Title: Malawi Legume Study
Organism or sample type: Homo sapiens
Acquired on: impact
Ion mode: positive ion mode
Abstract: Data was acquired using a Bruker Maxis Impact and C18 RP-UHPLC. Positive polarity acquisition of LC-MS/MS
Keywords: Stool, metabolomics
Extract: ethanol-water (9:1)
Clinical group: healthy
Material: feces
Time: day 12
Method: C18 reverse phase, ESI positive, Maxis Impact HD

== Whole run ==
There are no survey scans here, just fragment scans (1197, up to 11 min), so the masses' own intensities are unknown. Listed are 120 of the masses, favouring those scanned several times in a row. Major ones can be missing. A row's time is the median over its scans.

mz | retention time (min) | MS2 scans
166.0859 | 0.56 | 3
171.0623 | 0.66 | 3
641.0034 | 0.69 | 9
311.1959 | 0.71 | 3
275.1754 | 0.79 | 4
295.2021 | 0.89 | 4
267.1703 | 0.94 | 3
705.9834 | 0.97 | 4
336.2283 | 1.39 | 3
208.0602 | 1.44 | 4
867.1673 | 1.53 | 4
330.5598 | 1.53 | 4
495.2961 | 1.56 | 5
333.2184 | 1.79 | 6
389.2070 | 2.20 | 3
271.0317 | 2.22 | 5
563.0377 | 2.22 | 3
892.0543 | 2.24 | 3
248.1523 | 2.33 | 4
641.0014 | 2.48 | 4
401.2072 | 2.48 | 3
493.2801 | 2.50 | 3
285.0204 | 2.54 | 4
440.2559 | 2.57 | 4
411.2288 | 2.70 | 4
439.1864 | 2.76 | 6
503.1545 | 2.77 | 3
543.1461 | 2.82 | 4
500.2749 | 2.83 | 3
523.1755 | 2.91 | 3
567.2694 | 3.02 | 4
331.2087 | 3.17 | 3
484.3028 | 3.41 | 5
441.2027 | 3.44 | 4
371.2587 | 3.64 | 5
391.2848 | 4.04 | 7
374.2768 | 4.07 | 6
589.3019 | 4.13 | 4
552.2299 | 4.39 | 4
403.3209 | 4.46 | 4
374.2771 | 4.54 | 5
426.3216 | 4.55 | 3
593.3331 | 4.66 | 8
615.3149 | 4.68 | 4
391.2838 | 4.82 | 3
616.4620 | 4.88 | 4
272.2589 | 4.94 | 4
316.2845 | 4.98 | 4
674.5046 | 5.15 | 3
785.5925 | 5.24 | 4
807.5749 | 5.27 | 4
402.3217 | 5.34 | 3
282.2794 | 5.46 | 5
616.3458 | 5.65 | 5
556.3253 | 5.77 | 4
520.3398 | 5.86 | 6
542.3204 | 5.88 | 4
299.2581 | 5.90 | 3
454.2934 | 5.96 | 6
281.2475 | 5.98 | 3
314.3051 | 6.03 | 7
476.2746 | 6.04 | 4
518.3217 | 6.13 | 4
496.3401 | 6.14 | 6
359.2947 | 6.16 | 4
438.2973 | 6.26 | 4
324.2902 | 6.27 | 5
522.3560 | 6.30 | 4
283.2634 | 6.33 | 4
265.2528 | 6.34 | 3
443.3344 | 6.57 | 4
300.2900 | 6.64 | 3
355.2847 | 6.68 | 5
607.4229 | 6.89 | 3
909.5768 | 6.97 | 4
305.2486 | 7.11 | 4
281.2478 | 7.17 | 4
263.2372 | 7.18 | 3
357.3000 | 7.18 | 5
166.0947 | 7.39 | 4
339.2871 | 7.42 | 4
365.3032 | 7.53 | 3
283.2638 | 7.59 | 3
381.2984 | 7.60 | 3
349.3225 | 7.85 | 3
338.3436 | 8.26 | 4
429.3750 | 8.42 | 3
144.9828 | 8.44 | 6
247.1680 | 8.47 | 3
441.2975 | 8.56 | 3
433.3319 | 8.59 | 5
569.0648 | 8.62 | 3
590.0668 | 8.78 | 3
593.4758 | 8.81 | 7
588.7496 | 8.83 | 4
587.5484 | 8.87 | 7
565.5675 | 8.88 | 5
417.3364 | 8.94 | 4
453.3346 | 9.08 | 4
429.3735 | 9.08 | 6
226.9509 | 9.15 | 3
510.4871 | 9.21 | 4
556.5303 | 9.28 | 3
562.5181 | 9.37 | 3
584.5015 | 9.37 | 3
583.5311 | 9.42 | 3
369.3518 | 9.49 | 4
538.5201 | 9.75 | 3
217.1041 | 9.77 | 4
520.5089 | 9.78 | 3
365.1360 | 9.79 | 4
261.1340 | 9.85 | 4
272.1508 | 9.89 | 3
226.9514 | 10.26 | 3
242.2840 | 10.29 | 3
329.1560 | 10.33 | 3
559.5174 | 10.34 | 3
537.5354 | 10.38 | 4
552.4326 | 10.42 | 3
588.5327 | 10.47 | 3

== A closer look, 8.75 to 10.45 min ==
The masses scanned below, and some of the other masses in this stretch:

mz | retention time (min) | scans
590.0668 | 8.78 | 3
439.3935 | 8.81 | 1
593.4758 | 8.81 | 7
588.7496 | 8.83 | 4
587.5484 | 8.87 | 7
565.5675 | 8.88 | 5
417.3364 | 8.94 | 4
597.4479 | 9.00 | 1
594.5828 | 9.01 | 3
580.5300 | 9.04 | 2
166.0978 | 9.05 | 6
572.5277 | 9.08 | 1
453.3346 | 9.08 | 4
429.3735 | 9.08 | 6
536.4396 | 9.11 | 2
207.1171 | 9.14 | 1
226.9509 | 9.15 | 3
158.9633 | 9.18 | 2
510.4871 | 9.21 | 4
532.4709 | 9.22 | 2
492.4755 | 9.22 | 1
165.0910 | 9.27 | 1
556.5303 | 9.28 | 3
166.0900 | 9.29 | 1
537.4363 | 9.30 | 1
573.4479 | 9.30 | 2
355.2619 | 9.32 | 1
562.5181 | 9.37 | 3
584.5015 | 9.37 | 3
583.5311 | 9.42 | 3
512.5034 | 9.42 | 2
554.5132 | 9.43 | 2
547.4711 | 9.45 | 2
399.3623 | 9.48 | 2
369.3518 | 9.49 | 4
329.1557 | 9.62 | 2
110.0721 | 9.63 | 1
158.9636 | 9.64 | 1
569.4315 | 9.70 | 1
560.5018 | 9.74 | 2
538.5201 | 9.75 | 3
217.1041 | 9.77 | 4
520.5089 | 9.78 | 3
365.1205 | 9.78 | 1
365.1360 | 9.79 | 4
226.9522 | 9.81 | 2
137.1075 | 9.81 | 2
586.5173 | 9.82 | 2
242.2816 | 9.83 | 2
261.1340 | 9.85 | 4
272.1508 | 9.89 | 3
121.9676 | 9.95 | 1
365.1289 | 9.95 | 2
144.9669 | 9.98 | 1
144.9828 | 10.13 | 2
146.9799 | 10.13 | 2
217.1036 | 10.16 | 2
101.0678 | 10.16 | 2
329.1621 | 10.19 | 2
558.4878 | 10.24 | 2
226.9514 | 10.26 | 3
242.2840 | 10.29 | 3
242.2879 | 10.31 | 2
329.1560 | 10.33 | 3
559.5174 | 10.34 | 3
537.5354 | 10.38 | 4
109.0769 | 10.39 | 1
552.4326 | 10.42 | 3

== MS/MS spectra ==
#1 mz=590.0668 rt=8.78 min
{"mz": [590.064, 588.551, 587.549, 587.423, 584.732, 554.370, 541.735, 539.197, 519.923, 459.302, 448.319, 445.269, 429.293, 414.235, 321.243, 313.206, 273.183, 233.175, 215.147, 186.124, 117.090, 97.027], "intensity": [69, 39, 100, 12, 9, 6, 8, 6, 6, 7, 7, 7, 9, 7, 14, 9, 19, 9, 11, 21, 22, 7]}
Likely inorganic or metal-containing ion. A better scan would help confirm this. (p = 0.78)

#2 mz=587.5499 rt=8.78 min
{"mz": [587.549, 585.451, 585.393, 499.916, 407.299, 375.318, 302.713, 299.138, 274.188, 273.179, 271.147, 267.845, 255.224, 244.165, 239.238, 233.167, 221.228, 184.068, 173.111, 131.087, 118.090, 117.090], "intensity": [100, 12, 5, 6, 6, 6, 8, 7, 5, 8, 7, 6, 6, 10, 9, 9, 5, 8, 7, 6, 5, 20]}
Ion formula probably C36H72N2NaO2+. Another ion of the same compound would help confirm this.

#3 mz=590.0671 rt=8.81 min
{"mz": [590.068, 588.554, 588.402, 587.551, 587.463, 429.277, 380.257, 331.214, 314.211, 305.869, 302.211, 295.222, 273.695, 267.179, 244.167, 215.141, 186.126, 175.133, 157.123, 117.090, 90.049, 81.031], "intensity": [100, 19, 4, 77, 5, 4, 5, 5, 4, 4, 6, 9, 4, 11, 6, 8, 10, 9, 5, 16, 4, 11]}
Likely inorganic or metal-containing ion. (p = 0.80)

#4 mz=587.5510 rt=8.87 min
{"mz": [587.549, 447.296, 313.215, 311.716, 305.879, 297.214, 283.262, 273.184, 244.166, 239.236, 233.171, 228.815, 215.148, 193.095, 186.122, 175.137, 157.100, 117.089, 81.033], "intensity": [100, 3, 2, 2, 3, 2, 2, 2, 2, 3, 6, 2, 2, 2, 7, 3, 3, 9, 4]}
Ion formula probably C36H72N2NaO2+. Another ion of the same compound would help confirm this.

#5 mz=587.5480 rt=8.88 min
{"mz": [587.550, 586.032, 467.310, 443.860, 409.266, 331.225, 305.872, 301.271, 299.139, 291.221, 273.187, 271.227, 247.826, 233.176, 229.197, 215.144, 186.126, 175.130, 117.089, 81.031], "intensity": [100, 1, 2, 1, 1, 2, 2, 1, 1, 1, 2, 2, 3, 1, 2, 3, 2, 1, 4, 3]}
The ion is C36H72N2NaO2+. Another ion of the same compound would help confirm this.

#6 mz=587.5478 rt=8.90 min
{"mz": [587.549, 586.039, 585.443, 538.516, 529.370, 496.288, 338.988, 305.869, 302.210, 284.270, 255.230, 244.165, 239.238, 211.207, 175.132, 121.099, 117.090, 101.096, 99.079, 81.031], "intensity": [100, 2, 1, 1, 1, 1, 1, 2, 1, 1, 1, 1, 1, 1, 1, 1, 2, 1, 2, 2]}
The ion is C36H72N2NaO2+. Another ion of the same compound would help confirm this.

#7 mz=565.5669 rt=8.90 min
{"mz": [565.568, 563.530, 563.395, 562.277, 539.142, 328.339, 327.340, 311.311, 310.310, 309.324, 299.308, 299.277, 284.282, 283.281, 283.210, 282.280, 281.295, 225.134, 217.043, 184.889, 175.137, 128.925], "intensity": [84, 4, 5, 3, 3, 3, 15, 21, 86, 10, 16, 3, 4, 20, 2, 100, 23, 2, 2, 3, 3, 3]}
The ion is C36H73N2O2+. A better scan would help confirm this.

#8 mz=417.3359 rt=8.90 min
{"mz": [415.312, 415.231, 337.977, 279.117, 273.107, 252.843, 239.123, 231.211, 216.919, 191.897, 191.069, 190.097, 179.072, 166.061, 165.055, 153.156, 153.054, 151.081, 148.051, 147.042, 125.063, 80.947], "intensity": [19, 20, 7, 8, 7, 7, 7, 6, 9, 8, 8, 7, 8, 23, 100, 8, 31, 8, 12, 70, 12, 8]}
C27H45O3+; most likely C27H44O3 as [M+H]+. No structure assigned. (p = 0.77).
Fragment ions: 148.051 C9H8O2+• | 153.054 C8H9O3+ | 165.055 C9H9O3+ | 166.061 C9H10O3+• | 191.069 C11H11O3+ | 231.211 C17H27+
Chance of each structure for C27H44O3 [M+H]+: 3-(4-octadecoxyphenyl)prop-2-enoic acid, CCCCCCCCCCCCCCCCCCOc1ccc(C=CC(=O)O)cc1 0.14 | Octadecyl cis-p-coumarate, CCCCCCCCCCCCCCCCCCOC(=O)C=Cc1ccc(O)cc1 0.06 | something else 0.80

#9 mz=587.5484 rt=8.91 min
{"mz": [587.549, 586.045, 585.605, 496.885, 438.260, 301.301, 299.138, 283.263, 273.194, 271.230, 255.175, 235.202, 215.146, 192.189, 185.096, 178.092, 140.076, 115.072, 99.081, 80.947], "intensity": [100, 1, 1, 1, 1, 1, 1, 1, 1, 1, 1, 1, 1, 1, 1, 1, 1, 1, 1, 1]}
Ion formula probably C36H72N2NaO2+. Another ion of the same compound would help confirm this.

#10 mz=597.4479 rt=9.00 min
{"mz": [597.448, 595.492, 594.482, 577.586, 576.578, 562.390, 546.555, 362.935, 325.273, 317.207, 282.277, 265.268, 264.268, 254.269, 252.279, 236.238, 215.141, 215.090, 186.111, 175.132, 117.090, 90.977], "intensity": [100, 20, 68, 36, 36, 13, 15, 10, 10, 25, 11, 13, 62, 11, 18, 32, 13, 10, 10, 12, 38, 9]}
Ion formula probably C36H62NaO5+. Another ion of the same compound would help confirm this. Much of the strong signal is not assigned to this ion.

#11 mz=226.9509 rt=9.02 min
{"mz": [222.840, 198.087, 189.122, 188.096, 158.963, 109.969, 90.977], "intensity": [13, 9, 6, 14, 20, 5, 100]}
Likely salt cluster ion. (p = 0.65)

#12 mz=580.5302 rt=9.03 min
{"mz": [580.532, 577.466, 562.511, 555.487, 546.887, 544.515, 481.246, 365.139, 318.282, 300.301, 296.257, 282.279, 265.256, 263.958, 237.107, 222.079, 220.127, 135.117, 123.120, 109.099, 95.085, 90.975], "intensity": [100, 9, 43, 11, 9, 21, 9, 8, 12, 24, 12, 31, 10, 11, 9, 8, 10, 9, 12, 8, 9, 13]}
Ion formula probably C36H70NO4+.

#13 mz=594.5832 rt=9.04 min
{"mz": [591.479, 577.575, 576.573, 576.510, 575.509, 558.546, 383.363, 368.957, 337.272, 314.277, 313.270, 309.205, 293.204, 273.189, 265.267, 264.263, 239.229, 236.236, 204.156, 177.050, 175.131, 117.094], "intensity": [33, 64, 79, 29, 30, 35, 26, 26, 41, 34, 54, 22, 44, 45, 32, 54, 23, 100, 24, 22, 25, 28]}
Ion formula probably C38H76NO3+.

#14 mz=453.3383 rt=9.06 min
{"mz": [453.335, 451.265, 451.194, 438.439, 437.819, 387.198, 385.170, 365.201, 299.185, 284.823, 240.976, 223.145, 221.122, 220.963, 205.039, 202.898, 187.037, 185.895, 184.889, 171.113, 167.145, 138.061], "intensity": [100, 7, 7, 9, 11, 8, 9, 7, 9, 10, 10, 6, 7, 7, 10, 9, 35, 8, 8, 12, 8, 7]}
Ion formula probably C30H45O3+. A better scan would help confirm this.

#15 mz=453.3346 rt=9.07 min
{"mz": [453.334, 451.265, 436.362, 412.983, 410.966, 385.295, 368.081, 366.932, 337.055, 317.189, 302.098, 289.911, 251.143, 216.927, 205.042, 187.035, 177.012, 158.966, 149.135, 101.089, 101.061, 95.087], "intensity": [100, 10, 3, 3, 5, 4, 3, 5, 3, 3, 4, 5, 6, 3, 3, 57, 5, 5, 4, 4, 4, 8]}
Ion formula probably C30H45O3+. A better scan would help confirm this.

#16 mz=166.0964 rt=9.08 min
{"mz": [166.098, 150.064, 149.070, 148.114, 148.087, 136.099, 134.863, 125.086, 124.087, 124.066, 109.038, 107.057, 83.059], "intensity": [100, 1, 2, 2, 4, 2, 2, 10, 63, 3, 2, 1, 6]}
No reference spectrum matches. No confident formula. Neutral losses: C2H2O to 124.087. Small ions: 148.087 C8H10N3+, 124.087 C6H10N3+.

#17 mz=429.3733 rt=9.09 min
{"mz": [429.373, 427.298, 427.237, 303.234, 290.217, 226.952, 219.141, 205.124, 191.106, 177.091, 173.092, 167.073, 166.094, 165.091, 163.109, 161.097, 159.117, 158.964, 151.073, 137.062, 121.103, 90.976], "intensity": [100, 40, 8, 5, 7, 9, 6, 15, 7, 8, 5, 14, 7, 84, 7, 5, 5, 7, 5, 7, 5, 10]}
Ion formula probably C29H49O2+. (p = 0.90).
Fragment ions: 159.117 C12H15+ | 165.091 C10H13O2+ | 177.091 C11H13O2+ | 191.106 C12H15O2+ | 429.373 C29H49O2+ (precursor)

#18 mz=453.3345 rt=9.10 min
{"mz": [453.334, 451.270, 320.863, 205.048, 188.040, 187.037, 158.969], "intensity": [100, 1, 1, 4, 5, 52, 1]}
Ion formula probably C30H45O3+. A better scan would help confirm this.

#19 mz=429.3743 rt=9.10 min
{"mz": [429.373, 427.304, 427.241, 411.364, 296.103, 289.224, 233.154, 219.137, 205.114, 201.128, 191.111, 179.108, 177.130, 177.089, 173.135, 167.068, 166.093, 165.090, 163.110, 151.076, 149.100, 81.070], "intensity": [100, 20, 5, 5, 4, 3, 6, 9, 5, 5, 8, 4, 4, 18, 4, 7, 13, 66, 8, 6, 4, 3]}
The ion is C29H49O2+. A better scan would help confirm this. (p = 0.95).
Fragment ions: 81.070 C6H9+ | 165.090 C10H13O2+ | 201.128 C14H17O+ | 219.137 C14H19O2+ | 429.373 C29H49O2+ (precursor)

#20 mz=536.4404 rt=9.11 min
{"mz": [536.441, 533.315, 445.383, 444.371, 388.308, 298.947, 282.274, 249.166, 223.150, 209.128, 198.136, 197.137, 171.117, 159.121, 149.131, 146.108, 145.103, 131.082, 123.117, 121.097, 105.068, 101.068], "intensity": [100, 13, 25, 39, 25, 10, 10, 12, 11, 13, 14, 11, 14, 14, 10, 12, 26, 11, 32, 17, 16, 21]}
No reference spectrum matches. No confident formula. Small ions: 131.082 C5H11N2O2+, 121.097 C4H13N2O2+.

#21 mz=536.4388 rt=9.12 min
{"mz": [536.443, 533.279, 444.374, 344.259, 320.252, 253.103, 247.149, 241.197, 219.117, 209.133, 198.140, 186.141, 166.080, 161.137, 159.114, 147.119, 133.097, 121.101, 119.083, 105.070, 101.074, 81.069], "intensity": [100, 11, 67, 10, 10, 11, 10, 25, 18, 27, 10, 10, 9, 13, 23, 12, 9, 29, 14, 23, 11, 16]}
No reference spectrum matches. No confident formula. Small ions: 133.097 C5H13N2O2+, 121.101 C9H13+, 105.070 C8H9+.

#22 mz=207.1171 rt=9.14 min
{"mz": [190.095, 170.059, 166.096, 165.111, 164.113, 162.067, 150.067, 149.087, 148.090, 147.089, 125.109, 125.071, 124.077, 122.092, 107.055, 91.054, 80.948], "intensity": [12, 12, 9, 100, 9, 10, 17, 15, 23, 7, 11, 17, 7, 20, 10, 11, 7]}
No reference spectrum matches. No confident formula.

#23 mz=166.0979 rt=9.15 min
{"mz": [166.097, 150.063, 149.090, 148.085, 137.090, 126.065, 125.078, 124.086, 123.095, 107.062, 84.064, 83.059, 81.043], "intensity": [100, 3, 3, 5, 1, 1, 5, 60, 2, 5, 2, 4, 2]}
C8H12N3O+; most likely C8H11N3O as [M+H]+. No structure assigned. A better scan would help confirm this. (p = 0.83).
Fragment ions: 124.086 C6H10N3+ (C2H2O lost) | 166.097 C8H12N3O+ (precursor)
Chance of each structure for C8H11N3O [M+H]+: N-(2,5-dimethylpyrimidin-4-yl)acetamide, CC(=O)Nc1nc(C)ncc1C (in silico) 0.08 | CC(=O)Nc1cnc(C)nc1C (in silico) 0.04 | CC(=O)Nc1nc(C)cnc1C (in silico) 0.03 | something else 0.85

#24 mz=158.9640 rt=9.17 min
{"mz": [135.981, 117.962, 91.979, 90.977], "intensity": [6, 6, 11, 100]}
Likely salt cluster ion. (p = 0.80)

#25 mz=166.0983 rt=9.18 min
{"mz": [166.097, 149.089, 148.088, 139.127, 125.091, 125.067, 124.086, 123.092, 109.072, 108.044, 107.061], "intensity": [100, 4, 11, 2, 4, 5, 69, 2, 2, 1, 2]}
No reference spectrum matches. No confident formula. Neutral losses: H2O to 148.088. Small ions: 124.086 C6H10N3+.

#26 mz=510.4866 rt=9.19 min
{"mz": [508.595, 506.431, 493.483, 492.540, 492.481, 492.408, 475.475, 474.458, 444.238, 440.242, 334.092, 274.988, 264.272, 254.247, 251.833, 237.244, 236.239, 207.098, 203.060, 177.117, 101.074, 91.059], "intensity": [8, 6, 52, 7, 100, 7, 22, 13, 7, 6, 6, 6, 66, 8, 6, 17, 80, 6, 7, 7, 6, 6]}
The ion is C32H64NO3+. A better scan would help confirm this.

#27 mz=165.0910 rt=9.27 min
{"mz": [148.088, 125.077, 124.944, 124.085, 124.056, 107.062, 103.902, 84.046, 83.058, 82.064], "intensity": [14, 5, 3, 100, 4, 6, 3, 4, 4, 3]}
Ion formula probably C10H13O2+. The call may need more than this one scan. Much of the strong signal is not assigned to this ion.

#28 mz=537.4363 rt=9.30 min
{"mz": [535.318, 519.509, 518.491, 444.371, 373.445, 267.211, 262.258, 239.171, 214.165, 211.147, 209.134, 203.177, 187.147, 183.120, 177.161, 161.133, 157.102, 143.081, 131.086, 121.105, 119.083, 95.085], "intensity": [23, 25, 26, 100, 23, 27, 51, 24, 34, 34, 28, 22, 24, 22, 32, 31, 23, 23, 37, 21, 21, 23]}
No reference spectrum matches. No confident formula. Small ions: 161.133 C12H17+, 143.081 C6H11N2O2+, 131.086 C10H11+, 95.085 C7H11+.

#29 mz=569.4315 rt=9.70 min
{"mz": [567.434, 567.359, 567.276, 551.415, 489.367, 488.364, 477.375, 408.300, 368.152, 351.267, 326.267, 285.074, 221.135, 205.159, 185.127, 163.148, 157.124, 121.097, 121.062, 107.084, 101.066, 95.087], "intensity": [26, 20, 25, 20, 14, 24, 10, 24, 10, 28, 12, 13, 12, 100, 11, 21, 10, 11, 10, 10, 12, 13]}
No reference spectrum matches. No confident formula. Small ions: 163.148 C12H19+, 121.097 C4H13N2O2+.

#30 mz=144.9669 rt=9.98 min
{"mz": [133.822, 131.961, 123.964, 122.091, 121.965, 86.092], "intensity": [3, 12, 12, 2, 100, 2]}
Likely inorganic or metal-containing ion. (p = 0.80)

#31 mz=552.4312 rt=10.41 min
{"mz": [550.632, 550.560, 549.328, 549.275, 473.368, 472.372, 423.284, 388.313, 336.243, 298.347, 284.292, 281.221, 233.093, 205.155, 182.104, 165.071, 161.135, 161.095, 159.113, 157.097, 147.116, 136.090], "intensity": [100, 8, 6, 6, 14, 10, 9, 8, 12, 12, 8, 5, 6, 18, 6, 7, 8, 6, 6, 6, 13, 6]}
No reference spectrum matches. No confident formula. Small ions: 159.113 C7H15N2O2+, 157.097 C7H13N2O2+, 147.116 C11H15+.

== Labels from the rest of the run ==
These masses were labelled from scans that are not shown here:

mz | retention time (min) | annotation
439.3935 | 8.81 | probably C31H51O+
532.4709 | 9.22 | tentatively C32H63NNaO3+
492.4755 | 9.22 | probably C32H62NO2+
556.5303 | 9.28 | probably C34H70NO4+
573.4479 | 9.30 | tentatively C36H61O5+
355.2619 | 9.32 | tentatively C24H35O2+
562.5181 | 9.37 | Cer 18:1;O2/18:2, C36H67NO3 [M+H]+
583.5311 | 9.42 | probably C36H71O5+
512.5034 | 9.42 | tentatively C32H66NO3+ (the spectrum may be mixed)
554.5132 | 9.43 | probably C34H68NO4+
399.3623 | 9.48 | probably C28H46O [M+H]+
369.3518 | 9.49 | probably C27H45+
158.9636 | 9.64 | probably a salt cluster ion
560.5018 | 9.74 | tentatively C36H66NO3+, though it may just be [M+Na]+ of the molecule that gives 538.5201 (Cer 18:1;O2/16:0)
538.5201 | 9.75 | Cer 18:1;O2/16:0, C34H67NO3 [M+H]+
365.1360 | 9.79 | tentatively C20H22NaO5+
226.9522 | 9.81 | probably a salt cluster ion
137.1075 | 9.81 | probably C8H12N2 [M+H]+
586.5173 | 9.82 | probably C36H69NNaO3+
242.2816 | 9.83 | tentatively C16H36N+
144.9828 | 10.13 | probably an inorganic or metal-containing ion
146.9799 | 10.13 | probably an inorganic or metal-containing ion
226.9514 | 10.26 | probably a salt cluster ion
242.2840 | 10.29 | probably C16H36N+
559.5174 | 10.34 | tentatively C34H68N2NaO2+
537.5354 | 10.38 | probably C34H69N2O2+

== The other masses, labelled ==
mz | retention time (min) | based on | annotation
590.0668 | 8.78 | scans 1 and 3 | probably an inorganic or metal-containing ion
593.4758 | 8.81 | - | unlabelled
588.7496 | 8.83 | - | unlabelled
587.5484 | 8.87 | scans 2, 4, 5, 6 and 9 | tentatively C36H72N2NaO2+
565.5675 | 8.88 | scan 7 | probably C36H73N2O2+
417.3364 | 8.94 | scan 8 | probably C27H44O3 [M+H]+
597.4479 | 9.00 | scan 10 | tentatively C36H62NaO5+ (the spectrum may be mixed)
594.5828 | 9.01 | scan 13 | tentatively C38H76NO3+
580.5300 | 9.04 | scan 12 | tentatively C36H70NO4+
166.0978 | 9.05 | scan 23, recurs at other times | probably C8H11N3O [M+H]+ (perhaps background, or a peak's tail)
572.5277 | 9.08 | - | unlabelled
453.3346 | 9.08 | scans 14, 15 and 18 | tentatively C30H45O3+
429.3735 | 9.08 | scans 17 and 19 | tentatively C29H49O2+
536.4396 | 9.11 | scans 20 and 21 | unlabelled
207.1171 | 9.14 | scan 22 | unlabelled
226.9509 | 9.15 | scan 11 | probably a salt cluster ion
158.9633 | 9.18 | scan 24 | probably a salt cluster ion
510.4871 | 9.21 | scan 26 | probably C32H64NO3+
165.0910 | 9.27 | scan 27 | tentatively C10H13O2+ (the spectrum may be mixed)
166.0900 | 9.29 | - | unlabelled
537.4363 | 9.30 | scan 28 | unlabelled
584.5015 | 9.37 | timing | probably [M+Na]+ of the molecule that gives 562.5181 (Cer 18:1;O2/18:2)
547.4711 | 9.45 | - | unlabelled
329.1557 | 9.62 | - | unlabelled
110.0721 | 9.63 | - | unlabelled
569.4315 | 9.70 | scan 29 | unlabelled
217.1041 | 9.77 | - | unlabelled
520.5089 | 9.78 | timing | probably [M+H-H2O]+ of the molecule that gives 538.5201 (Cer 18:1;O2/16:0)
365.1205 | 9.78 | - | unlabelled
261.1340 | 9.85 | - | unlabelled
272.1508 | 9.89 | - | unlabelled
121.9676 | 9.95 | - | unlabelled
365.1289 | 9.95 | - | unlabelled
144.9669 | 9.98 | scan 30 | probably an inorganic or metal-containing ion
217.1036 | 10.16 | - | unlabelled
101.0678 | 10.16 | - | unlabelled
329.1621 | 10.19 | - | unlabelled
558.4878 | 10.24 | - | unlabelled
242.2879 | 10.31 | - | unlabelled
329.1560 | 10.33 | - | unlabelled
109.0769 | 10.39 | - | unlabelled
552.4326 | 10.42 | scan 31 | unlabelled

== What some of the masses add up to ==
- At 9.37 min, 2 masses probably come from one molecule, Cer 18:1;O2/18:2 (C36H67NO3): 562.5181 [M+H]+ and 584.5015 [M+Na]+.
- At 9.75 min, 2 masses probably come from one molecule, Cer 18:1;O2/16:0 (C34H67NO3): 538.5201 [M+H]+ and 520.5089 [M+H-H2O]+.